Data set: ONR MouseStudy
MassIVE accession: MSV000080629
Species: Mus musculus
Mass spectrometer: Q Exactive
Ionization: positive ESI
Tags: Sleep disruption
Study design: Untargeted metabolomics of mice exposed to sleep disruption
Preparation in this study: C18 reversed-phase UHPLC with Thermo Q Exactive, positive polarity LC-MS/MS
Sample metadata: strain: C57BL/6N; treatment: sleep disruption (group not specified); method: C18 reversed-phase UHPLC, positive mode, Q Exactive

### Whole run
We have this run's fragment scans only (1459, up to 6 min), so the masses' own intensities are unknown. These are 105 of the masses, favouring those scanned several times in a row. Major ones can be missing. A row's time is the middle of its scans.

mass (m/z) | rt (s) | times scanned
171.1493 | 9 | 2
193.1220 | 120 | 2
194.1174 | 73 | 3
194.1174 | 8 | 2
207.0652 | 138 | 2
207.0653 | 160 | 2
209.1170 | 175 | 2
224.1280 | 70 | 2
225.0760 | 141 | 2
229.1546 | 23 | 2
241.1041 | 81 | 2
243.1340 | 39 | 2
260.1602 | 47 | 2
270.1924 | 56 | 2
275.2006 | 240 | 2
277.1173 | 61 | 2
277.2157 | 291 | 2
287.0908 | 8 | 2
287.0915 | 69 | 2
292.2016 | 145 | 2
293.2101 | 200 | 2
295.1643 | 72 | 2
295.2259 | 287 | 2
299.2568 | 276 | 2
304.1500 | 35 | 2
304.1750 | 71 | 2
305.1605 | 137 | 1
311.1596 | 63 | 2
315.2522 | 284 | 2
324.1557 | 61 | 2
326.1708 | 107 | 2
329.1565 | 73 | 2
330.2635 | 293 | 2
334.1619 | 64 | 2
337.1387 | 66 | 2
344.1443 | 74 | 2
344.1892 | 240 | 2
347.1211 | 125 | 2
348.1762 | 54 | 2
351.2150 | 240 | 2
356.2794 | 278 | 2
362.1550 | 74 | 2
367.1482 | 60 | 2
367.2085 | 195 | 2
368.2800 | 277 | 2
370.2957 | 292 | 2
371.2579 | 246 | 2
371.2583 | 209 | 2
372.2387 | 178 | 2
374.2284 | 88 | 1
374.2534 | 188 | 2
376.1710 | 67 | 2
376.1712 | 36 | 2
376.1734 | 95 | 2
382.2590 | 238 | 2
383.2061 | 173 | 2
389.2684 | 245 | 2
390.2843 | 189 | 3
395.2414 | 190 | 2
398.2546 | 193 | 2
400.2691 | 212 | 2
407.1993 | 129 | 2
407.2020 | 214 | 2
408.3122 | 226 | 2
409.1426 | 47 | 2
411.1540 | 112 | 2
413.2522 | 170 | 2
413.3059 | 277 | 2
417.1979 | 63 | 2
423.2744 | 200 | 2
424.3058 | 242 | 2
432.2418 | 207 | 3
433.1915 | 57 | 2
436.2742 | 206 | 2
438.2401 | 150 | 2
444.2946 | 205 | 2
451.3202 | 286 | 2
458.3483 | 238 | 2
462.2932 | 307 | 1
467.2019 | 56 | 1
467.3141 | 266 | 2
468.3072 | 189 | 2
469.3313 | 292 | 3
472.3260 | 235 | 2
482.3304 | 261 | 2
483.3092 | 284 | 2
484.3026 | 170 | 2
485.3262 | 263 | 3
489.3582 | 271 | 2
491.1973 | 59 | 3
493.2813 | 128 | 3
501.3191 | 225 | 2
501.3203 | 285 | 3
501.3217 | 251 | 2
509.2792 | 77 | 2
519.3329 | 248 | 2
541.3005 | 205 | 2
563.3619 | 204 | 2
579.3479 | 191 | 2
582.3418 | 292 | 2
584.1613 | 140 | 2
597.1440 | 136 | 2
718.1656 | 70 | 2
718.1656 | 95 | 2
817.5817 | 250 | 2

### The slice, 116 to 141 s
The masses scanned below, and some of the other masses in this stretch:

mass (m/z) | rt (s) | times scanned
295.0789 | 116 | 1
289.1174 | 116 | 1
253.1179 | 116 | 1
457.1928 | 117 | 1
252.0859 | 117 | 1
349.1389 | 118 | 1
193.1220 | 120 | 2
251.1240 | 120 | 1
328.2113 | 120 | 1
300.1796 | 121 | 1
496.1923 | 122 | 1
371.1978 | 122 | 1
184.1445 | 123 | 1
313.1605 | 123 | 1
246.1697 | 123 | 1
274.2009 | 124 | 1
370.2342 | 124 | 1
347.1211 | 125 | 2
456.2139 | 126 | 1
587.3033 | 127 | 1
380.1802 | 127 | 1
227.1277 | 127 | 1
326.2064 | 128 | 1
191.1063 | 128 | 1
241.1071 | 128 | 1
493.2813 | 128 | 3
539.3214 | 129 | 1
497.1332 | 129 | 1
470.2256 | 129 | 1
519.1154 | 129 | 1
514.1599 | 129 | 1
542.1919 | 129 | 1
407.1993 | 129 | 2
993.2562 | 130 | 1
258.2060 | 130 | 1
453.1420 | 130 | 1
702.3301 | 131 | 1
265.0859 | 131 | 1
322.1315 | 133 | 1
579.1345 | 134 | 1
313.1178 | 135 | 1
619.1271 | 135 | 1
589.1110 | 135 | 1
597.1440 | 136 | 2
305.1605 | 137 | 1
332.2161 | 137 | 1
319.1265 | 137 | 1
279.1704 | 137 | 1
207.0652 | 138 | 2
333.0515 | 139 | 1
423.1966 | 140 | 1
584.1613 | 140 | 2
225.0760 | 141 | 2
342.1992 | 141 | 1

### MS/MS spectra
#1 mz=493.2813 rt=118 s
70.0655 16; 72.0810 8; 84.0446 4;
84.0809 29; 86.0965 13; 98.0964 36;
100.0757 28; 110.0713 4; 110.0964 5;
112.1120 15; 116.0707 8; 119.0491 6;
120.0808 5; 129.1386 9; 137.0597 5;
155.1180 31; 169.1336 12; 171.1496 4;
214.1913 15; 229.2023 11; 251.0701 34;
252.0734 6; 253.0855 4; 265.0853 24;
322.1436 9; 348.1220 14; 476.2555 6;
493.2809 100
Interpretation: Tentatively O=C1C2c3cc(ccc3OC2c2ccc(O)cc2)C2CC(O)=NCCCN1CCCCNCCCN2 or a related isomer (C28H36N4O4, [M+H]+). Estimated probability 0.51.
Chance of each structure for C28H36N4O4 [M+H]+: O=C1C2c3cc(ccc3OC2c2ccc(O)cc2)C2CC(O)=NCCCN1CCCCNCCCN2 0.37; O=C1CC2NCCCNCCCCN(CCCN1)C(=O)C=Cc1ccc(O)c(c1)Oc1ccc2cc1 0.06; O=C1CC2NCCCCNCCCN(CCCN1)C(=O)C1c3cc2ccc3OC1c1ccc(O)cc1 0.04; O=C1CC2NCCCNCCCCN(CCCN1)C(=O)C1c3c(cccc32)OC1c1ccc(O)cc1 0.04; other 0.49
Assigned peaks: 493.2809 precursor; 476.2555 C28H34N3O4+ loss of NH3; 348.1220 C21H18NO4+; 322.1436 C20H20NO3+; 265.0853 C17H13O3+; 253.0855 C16H13O3+; 251.0701 C16H11O3+; 229.2023 C11H25N4O+; 214.1913 C11H24N3O+; 171.1496 C9H19N2O+; 169.1336 C9H17N2O+; 155.1180 C8H15N2O+; 137.0597 C8H9O2+; 129.1386 C7H17N2+; 120.0808 C8H10N+; 119.0491 C8H7O+; 116.0707 C5H10NO2+; 112.1120 C7H14N+; 110.0964 C7H12N+; 110.0713 C5H8N3+; 100.0757 C5H10NO+; 98.0964 C6H12N+; 86.0965 C5H12N+; 84.0809 C5H10N+; 84.0446 C4H6NO+; 72.0810 C4H10N+; 70.0655 C4H8N+

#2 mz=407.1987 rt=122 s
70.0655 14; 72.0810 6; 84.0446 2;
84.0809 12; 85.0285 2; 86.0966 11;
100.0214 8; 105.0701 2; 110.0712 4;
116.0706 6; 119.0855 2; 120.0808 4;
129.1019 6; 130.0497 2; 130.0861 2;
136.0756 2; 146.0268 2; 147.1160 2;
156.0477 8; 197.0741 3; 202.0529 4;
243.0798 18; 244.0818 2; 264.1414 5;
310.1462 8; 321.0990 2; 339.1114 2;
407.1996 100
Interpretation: Small ions: 130.0497 C5H8NO3+, 120.0808 C8H10N+, 119.0855 C9H11+, 116.0706 C5H10NO2+, 105.0701 C8H9+, 86.0966 C5H12N+, 85.0285 C4H5O2+, 84.0809 C5H10N+, 84.0446 C4H6NO+, 72.0810 C4H10N+, 70.0655 C4H8N+. Formula candidates: C21H31N2O4S+, score 0.11.

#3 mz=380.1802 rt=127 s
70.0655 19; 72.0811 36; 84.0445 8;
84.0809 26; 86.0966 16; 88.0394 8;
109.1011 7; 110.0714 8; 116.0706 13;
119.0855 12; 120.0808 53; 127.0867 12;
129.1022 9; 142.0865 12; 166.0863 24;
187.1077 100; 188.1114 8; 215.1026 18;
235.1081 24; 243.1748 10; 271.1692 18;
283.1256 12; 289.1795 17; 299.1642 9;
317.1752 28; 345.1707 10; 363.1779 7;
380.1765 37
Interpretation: Likely Asp-Val-Phe, CC(C)C(NC(=O)C(N)CC(=O)O)C(=O)NC(Cc1ccccc1)C(=O)O or a close isomer (C18H25N3O6, [M+H]+). Estimated probability 0.72.
Assigned peaks: 317.1752 C17H23N3O3+•; 289.1795 C16H23N3O2+•; 271.1692 C16H21N3O+•; 243.1748 C17H23O+; 235.1081 C12H15N2O3+; 215.1026 C9H15N2O4+; 187.1077 C8H15N2O3+; 166.0863 C9H12NO2+; 142.0865 C7H12NO2+; 129.1022 C6H13N2O+; 127.0867 C6H11N2O+; 120.0808 C8H10N+; 119.0855 C9H11+; 116.0706 C5H10NO2+; 110.0714 C5H8N3+; 109.1011 C8H13+; 88.0394 C3H6NO2+; 86.0966 C5H12N+; 84.0809 C5H10N+; 84.0445 C4H6NO+; 72.0811 C4H10N+; 70.0655 C4H8N+

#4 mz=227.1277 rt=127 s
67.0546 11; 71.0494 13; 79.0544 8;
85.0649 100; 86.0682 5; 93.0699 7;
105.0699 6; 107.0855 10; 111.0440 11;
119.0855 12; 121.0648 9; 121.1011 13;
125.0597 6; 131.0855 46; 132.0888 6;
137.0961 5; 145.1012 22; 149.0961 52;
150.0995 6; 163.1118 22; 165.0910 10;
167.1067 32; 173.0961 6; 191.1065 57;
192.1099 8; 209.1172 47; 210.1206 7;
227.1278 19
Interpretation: C12H18O4, [M+H]+: 12-hydroxyjasmonic acid or an isomer (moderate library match). O=C(O)CC1CCC(=O)C1CC=CCCO.
Assigned peaks: 227.1278 precursor; 209.1172 C12H17O3+ loss of H2O; 191.1065 C12H15O2+ loss of 2 H2O; 173.0961 C12H13O+ loss of 3 H2O; 167.1067 C10H15O2+ loss of C2H4O2; 165.0910 C10H13O2+ loss of C2H6O2; 163.1118 C11H15O+ loss of CH2O2 + H2O; 149.0961 C10H13O+ loss of C2H6O3; 145.1012 C11H13+; 137.0961 C9H13O+ loss of C3H6O3; 131.0855 C10H11+; 125.0597 C7H9O2+; 119.0855 C9H11+; 111.0440 C6H7O2+; 105.0699 C8H9+; 93.0699 C7H9+; 85.0649 C5H9O+; 79.0544 C6H7+; 71.0494 C4H7O+; 67.0546 C5H7+

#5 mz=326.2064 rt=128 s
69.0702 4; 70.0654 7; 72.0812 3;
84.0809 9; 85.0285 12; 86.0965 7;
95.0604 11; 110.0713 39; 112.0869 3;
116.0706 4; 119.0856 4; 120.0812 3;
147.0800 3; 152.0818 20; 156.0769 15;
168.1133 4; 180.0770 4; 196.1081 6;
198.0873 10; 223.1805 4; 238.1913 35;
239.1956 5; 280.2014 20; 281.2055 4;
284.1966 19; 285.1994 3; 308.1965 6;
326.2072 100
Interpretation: Ion C16H28N3O4+, likely [M+H]+ of C16H27N3O4; structure open. Estimated probability 0.98.
Assigned peaks: 326.2072 precursor; 308.1965 C16H26N3O3+ loss of H2O; 284.1966 C14H26N3O3+ loss of C2H2O; 280.2014 C15H26N3O2+ loss of CH2O2; 238.1913 C13H24N3O+ loss of C3H4O3; 223.1805 C13H23N2O+; 198.0873 C8H12N3O3+; 196.1081 C9H14N3O2+; 180.0770 C8H10N3O2+; 168.1133 C8H14N3O+; 156.0769 C6H10N3O2+; 152.0818 C7H10N3O+; 147.0800 C10H11O+; 120.0812 C8H10N+; 119.0856 C9H11+; 116.0706 C5H10NO2+; 112.0869 C5H10N3+; 110.0713 C5H8N3+; 95.0604 C5H7N2+; 86.0965 C5H12N+; 85.0285 C4H5O2+; 84.0809 C5H10N+; 72.0812 C4H10N+; 70.0654 C4H8N+; 69.0702 C5H9+

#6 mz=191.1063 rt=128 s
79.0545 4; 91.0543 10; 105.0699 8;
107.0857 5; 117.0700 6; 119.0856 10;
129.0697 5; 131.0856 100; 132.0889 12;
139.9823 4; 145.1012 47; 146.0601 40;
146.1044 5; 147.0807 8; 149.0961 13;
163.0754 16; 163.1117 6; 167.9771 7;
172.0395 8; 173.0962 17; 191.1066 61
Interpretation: Elutes with scan 4, and together they fit one molecule, C12H18O4, as [M+H]+ there and [M+H-2H2O]+ here. The ion is then C12H15O2+.
Assigned peaks: 191.1066 precursor; 173.0962 C12H13O+ loss of H2O; 163.1117 C11H15O+ loss of CO; 163.0754 C10H11O2+ loss of C2H4; 149.0961 C10H13O+ loss of C2H2O; 147.0807 C10H11O+ loss of C2H4O; 145.1012 C11H13+ loss of CH2O2; 131.0856 C10H11+ loss of C2H4O2; 129.0697 C10H9+ loss of C2H6O2; 119.0856 C9H11+ loss of C3H4O2; 117.0700 C9H9+ loss of C3H6O2; 107.0857 C8H11+ loss of C4H4O2; 105.0699 C8H9+ loss of C4H6O2; 91.0543 C7H7+; 79.0545 C6H7+

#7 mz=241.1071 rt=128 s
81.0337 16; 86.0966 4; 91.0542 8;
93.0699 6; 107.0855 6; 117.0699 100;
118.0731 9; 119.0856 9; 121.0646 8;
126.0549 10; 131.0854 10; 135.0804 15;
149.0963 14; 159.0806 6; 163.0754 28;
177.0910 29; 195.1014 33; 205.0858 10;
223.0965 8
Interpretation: Ion C12H17O5+, likely [M+H]+ of C12H16O5; structure open. Estimated probability 0.95.
Assigned peaks: 223.0965 C12H15O4+ loss of H2O; 205.0858 C12H13O3+ loss of 2 H2O; 195.1014 C11H15O3+ loss of CH2O2; 177.0910 C11H13O2+ loss of CH2O2 + H2O; 163.0754 C10H11O2+ loss of C2H6O3; 159.0806 C11H11O+; 149.0963 C10H13O+ loss of C2H4O4; 135.0804 C9H11O+; 131.0854 C10H11+; 121.0646 C8H9O+; 119.0856 C9H11+; 117.0699 C9H9+; 107.0855 C8H11+; 93.0699 C7H9+; 91.0542 C7H7+; 81.0337 C5H5O+

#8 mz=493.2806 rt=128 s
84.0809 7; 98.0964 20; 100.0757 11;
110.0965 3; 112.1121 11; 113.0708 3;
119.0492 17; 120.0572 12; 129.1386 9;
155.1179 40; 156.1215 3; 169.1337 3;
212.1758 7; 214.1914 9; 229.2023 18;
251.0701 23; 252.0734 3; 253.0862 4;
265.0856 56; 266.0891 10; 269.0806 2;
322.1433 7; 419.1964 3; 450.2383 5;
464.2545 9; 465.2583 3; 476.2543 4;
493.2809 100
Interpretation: Tentatively O=C1C2c3cc(ccc3OC2c2ccc(O)cc2)C2CC(O)=NCCCN1CCCCNCCCN2 or a related isomer (C28H36N4O4, [M+H]+). Estimated probability 0.52. Class: 2-arylbenzofuran flavonoids.
Chance of each structure for C28H36N4O4 [M+H]+: O=C1C2c3cc(ccc3OC2c2ccc(O)cc2)C2CC(O)=NCCCN1CCCCNCCCN2 0.35; O=C1CC2NCCCNCCCCN(CCCN1)C(=O)C=Cc1ccc(O)c(c1)Oc1ccc2cc1 0.12; O=C1CC2NCCCNCCCCN(CCCN1)C(=O)C1c3c(cccc32)OC1c1ccc(O)cc1 0.11; O=C1CC2NCCCCNCCCN(CCCN1)C(=O)C1c3cc2ccc3OC1c1ccc(O)cc1 0.06; other 0.36
Assigned peaks: 493.2809 precursor; 476.2543 C28H34N3O4+ loss of NH3; 464.2545 C27H34N3O4+ loss of CH3N; 450.2383 C26H32N3O4+ loss of C2H5N; 419.1964 C25H27N2O4+ loss of C3H10N2; 322.1433 C20H20NO3+; 265.0856 C17H13O3+; 253.0862 C16H13O3+; 251.0701 C16H11O3+; 229.2023 C11H25N4O+; 214.1914 C11H24N3O+; 212.1758 C11H22N3O+; 169.1337 C9H17N2O+; 155.1179 C8H15N2O+; 129.1386 C7H17N2+; 120.0572 C8H8O+•; 119.0492 C8H7O+; 113.0708 C5H9N2O+; 112.1121 C7H14N+; 110.0965 C7H12N+; 100.0757 C5H10NO+; 98.0964 C6H12N+; 84.0809 C5H10N+

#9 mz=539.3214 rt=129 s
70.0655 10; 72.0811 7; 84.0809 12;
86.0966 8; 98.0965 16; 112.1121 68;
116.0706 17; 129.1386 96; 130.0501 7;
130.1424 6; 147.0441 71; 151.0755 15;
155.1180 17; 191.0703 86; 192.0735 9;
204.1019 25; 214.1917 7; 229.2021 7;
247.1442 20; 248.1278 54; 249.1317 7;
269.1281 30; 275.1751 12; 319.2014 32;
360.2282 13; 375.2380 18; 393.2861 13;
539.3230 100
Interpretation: Ion C30H43N4O5+, likely [M+H]+ of C30H42N4O5; structure open. Estimated probability 0.96.
Chance of each structure for C30H42N4O5 [M+H]+: COc1ccc(C=CC(=O)N2CCCCNCCCNC(c3ccc(O)cc3)CC(=O)NCCC2)cc1OC (in silico) 0.13; other 0.87
Assigned peaks: 539.3230 precursor; 393.2861 C21H37N4O3+; 375.2380 C20H31N4O3+; 360.2282 C20H30N3O3+; 319.2014 C18H27N2O3+; 275.1751 C16H23N2O2+; 269.1281 C16H17N2O2+; 248.1278 C14H18NO3+; 247.1442 C14H19N2O2+; 229.2021 C11H25N4O+; 214.1917 C11H24N3O+; 204.1019 C12H14NO2+; 191.0703 C11H11O3+; 155.1180 C8H15N2O+; 151.0755 C9H11O2+; 147.0441 C9H7O2+; 130.0501 C5H8NO3+; 129.1386 C7H17N2+; 116.0706 C5H10NO2+; 112.1121 C7H14N+; 98.0965 C6H12N+; 86.0966 C5H12N+; 84.0809 C5H10N+; 72.0811 C4H10N+; 70.0655 C4H8N+

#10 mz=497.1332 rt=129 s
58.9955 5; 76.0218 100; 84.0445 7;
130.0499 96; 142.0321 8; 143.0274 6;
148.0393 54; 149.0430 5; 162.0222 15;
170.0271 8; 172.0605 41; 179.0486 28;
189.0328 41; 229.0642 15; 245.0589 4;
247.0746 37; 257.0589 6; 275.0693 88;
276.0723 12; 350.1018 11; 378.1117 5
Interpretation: Ion C20H25N4O9S+, likely [M+H]+ of C20H24N4O9S; structure open. Estimated probability 0.80.
Assigned peaks: 378.1117 C17H20N3O5S+; 350.1018 C12H20N3O7S+; 172.0605 C7H10NO4+; 170.0271 C7H8NO2S+; 162.0222 C5H8NO3S+; 148.0393 C8H6NO2+; 143.0274 C5H7N2OS+; 142.0321 C6H8NOS+; 130.0499 C5H8NO3+; 84.0445 C4H6NO+; 76.0218 C2H6NS+; 58.9955 C2H3S+

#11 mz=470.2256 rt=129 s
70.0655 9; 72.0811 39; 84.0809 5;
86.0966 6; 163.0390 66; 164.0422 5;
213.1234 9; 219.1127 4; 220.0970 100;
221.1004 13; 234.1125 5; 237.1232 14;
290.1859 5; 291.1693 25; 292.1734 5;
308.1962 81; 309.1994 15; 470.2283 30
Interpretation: Tentatively NCCCN(CCCCNC(=O)C=Cc1ccc(O)c(O)c1)C(=O)C=Cc1ccc(O)c(O)c1 or a related isomer (C25H31N3O6, [M+H]+). Estimated probability 0.52.
Assigned peaks: 470.2283 precursor; 308.1962 C16H26N3O3+; 291.1693 C16H23N2O3+; 290.1859 C16H24N3O2+; 237.1232 C12H17N2O3+; 234.1125 C13H16NO3+; 220.0970 C12H14NO3+; 219.1127 C12H15N2O2+; 213.1234 C10H17N2O3+; 163.0390 C9H7O3+; 86.0966 C5H12N+; 84.0809 C5H10N+; 72.0811 C4H10N+; 70.0655 C4H8N+

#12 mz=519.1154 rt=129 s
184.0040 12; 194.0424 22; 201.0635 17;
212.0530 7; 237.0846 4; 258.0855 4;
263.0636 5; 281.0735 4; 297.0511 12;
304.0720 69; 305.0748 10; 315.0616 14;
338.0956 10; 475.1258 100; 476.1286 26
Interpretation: Elutes with scan 10, and together they fit one molecule, C20H24N4O9S, as [M+H]+ there and [M+Na]+ here. The ion is then C20H24N4NaO9S+.
Assigned peaks: 475.1258 C19H24N4NaO7S+ loss of CO2; 201.0635 C9H10N2NaO2+; 194.0424 C7H9NNaO4+

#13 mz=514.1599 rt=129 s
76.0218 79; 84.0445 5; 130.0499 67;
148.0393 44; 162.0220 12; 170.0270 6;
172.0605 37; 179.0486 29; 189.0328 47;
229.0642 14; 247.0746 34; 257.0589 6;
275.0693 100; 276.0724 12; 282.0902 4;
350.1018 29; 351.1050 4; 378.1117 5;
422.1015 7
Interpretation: Elutes with scan 10, and together they fit one molecule, C20H24N4O9S, as [M+H]+ there and [M+NH4]+ here. The ion is then C20H28N5O9S+.
Assigned peaks: 422.1015 C18H20N3O7S+ loss of C2H8N2O2; 378.1117 C17H20N3O5S+; 350.1018 C12H20N3O7S+; 172.0605 C7H10NO4+; 170.0270 C7H8NO2S+; 162.0220 C5H8NO3S+; 148.0393 C8H6NO2+; 130.0499 C5H8NO3+; 84.0445 C4H6NO+; 76.0218 C2H6NS+

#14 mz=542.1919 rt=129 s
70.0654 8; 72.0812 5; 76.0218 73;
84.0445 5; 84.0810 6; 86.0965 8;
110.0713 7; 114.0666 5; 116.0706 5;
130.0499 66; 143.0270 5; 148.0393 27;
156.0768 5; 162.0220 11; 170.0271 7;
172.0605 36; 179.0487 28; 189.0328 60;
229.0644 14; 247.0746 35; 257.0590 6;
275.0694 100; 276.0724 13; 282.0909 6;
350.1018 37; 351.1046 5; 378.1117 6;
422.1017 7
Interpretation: Small ions: 130.0499 C5H8NO3+, 86.0965 C5H12N+, 84.0810 C5H10N+, 70.0654 C4H8N+.

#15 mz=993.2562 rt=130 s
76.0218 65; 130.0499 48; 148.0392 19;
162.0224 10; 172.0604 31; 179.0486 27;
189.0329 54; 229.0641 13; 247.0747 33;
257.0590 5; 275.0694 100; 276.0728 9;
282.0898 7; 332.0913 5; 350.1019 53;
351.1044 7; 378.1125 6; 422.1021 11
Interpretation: Appears at about the same time as scan 10, and together they fit one molecule, C20H24N4O9S, as [M+H]+ there and [2M+H]+ here. That would make the ion C40H49N8O18S2+.
Assigned peaks: 172.0604 C7H10NO4+; 162.0224 C5H8NO3S+; 130.0499 C5H8NO3+; 76.0218 C2H6NS+

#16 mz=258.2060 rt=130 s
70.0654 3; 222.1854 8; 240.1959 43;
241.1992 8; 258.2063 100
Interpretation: Ion C14H28NO3+, likely [M+H]+ of C14H27NO3; structure open. Estimated probability 0.95.
Chance of each structure for C14H27NO3 [M+H]+: CC1NC(CCCCCCCC(=O)O)CCC1O 0.21; other 0.79
Assigned peaks: 258.2063 precursor; 240.1959 C14H26NO2+ loss of H2O; 222.1854 C14H24NO+ loss of 2 H2O; 70.0654 C4H8N+

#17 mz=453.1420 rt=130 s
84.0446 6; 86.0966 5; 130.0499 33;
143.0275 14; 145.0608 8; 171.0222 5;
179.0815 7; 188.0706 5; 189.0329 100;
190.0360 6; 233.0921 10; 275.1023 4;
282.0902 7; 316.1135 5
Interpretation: Ion C19H25N4O7S+, likely [M+H]+ of C19H24N4O7S; structure open. Estimated probability 0.73.
Chance of each structure for C19H24N4O7S [M+H]+: CC(=O)NC(CCC(=O)NC(CSC=Nc1ccccc1)C(=O)NCC(=O)O)C(=O)O (in silico) 0.18; other 0.82
Assigned peaks: 282.0902 C12H16N3O3S+; 233.0921 C12H13N2O3+; 188.0706 C11H10NO2+; 179.0815 C9H11N2O2+; 145.0608 C5H9N2O3+; 143.0275 C5H7N2OS+; 130.0499 C5H8NO3+; 86.0966 C5H12N+; 84.0446 C4H6NO+

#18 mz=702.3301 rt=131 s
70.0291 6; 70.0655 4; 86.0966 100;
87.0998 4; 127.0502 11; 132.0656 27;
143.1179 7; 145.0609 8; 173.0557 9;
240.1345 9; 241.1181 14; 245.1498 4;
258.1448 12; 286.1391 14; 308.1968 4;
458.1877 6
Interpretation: Ion C29H48N7O13+, likely [M+H]+ of C29H47N7O13; structure open. Estimated probability 0.97.
Assigned peaks: 308.1968 C16H26N3O3+; 240.1345 C11H18N3O3+; 173.0557 C6H9N2O4+; 145.0609 C5H9N2O3+; 143.1179 C7H15N2O+; 132.0656 C5H10NO3+; 127.0502 C5H7N2O2+; 86.0966 C5H12N+; 70.0655 C4H8N+; 70.0291 C3H4NO+

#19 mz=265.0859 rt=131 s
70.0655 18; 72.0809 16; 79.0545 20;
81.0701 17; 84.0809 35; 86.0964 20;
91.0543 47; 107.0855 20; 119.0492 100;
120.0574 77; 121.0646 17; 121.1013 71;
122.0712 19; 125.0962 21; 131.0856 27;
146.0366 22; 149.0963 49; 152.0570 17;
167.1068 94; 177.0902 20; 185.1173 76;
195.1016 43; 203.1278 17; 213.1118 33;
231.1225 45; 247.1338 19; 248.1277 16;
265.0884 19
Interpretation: Small ions: 107.0855 C8H11+, 91.0543 C7H7+, 86.0964 C5H12N+, 84.0809 C5H10N+, 81.0701 C6H9+, 79.0545 C6H7+, 72.0809 C4H10N+, 70.0655 C4H8N+.

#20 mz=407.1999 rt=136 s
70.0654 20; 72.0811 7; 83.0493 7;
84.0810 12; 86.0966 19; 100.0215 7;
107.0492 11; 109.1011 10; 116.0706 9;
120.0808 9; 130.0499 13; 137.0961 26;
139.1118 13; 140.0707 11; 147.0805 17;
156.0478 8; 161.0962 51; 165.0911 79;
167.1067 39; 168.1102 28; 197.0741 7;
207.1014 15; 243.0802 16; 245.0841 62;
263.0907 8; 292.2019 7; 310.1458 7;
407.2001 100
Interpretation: Small ions: 130.0499 C5H8NO3+, 120.0808 C8H10N+, 116.0706 C5H10NO2+, 109.1011 C8H13+, 86.0966 C5H12N+, 84.0810 C5H10N+, 72.0811 C4H10N+, 70.0654 C4H8N+. Formula candidates: C21H31N2O4S+, score 0.30.

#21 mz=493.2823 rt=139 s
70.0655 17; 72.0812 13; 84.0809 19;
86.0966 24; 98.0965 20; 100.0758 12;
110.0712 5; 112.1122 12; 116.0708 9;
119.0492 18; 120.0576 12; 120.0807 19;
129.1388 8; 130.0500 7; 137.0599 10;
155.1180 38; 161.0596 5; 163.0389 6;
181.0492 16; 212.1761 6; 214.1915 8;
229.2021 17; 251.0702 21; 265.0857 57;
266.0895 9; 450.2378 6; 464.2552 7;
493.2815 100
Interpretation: Tentatively O=C1C2c3cc(ccc3OC2c2ccc(O)cc2)C2CC(O)=NCCCN1CCCCNCCCN2 or a related isomer (C28H36N4O4, [M+H]+). Estimated probability 0.51.
Chance of each structure for C28H36N4O4 [M+H]+: O=C1C2c3cc(ccc3OC2c2ccc(O)cc2)C2CC(O)=NCCCN1CCCCNCCCN2 0.37; O=C1CC2NCCCCNCCCN(CCCN1)C(=O)C1c3cc2ccc3OC1c1ccc(O)cc1 0.08; O=C1CC2NCCCNCCCCN(CCCN1)C(=O)C=Cc1ccc(O)c(c1)Oc1ccc2cc1 0.08; O=C1CC2NCCCNCCCCN(CCCN1)C(=O)C1c3c(cccc32)OC1c1ccc(O)cc1 0.06; other 0.41
Assigned peaks: 493.2815 precursor; 464.2552 C27H34N3O4+ loss of CH3N; 450.2378 C26H32N3O4+ loss of C2H5N; 265.0857 C17H13O3+; 251.0702 C16H11O3+; 229.2021 C11H25N4O+; 214.1915 C11H24N3O+; 212.1761 C11H22N3O+; 181.0492 C9H9O4+; 163.0389 C9H7O3+; 161.0596 C10H9O2+; 155.1180 C8H15N2O+; 137.0599 C8H9O2+; 130.0500 C5H8NO3+; 129.1388 C7H17N2+; 120.0807 C8H10N+; 120.0576 C8H8O+•; 119.0492 C8H7O+; 116.0708 C5H10NO2+; 112.1122 C7H14N+; 110.0712 C5H8N3+; 100.0758 C5H10NO+; 98.0965 C6H12N+; 86.0966 C5H12N+; 84.0809 C5H10N+; 72.0812 C4H10N+; 70.0655 C4H8N+

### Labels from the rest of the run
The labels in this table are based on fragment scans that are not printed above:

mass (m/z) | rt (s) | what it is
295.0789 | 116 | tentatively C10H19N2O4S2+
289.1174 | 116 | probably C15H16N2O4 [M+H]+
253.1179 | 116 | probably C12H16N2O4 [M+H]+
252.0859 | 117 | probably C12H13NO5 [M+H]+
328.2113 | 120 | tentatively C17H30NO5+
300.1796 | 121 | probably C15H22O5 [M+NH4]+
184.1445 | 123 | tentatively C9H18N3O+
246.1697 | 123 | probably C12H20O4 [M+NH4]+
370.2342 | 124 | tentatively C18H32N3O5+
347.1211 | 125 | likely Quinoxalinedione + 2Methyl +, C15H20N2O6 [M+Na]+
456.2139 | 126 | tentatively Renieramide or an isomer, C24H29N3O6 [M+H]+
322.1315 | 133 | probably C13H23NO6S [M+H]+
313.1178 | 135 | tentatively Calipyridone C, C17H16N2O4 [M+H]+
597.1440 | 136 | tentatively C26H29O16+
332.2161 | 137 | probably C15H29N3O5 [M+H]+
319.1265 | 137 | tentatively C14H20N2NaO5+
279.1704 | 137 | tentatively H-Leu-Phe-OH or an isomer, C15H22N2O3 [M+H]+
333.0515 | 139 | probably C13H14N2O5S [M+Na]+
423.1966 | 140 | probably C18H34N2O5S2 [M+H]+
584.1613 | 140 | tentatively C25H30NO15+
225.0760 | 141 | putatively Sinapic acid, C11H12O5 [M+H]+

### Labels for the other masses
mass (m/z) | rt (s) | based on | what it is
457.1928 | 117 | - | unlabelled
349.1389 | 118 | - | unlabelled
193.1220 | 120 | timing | probably [M+H-2H2O]+ of the molecule that gives 246.1697 (C12H20O4)
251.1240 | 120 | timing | probably [M+Na]+ of the molecule that gives 246.1697 (C12H20O4)
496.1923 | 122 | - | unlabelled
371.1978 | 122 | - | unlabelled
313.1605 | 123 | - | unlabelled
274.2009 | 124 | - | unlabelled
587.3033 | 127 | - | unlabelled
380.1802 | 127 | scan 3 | likely Asp-Val-Phe or an isomer, C18H25N3O6 [M+H]+
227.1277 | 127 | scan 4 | tentatively 12-hydroxyjasmonic acid or an isomer, C12H18O4 [M+H]+
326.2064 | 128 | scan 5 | probably C16H27N3O4 [M+H]+
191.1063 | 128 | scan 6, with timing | probably [M+H-2H2O]+ of the molecule that gives 227.1277 (tentatively 12-hydroxyjasmonic acid or an isomer)
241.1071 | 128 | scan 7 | probably C12H16O5 [M+H]+
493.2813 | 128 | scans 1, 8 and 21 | tentatively O=C1C2c3cc(ccc3OC2c2ccc(O)cc2)C2CC(O)=NCCCN1CCCCNCCCN2 or an isomer, C28H36N4O4 [M+H]+
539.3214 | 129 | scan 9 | probably C30H42N4O5 [M+H]+
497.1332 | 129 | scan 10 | probably C20H24N4O9S [M+H]+
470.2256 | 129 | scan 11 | tentatively NCCCN(CCCCNC(=O)C=Cc1ccc(O)c(O)c1)C(=O)C=Cc1ccc(O)c(O)c1 or an isomer, C25H31N3O6 [M+H]+
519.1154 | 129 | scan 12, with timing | probably [M+Na]+ of the molecule that gives 497.1332 (C20H24N4O9S)
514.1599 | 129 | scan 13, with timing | probably [M+NH4]+ of the molecule that gives 497.1332 (C20H24N4O9S)
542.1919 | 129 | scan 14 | unlabelled
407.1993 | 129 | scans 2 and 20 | unlabelled
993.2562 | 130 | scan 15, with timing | probably [2M+H]+ of the molecule that gives 497.1332 (C20H24N4O9S)
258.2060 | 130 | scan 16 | probably C14H27NO3 [M+H]+
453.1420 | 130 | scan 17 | probably C19H24N4O7S [M+H]+
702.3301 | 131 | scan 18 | probably C29H47N7O13 [M+H]+
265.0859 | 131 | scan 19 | unlabelled
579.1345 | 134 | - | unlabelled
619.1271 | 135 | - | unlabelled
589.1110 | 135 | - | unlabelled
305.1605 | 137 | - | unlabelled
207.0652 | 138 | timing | probably [M+H-H2O]+ of the molecule that gives 225.0760 (putatively Sinapic acid)
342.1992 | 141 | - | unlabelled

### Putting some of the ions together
- At 123 s, 3 masses probably come from one molecule, C12H20O4: 246.1697 [M+NH4]+, 251.1240 [M+Na]+ and 193.1220 [M+H-2H2O]+.
- At 127 s, 2 masses probably come from one molecule, tentatively 12-hydroxyjasmonic acid or an isomer (C12H18O4): 227.1277 [M+H]+ and 191.1063 [M+H-2H2O]+.
- At 129 s, 4 masses probably come from one molecule, C20H24N4O9S: 497.1332 [M+H]+, 519.1154 [M+Na]+, 514.1599 [M+NH4]+ and 993.2562 [2M+H]+.
- At 141 s, 2 masses probably come from one molecule, putatively Sinapic acid (C11H12O5): 225.0760 [M+H]+ and 207.0652 [M+H-H2O]+.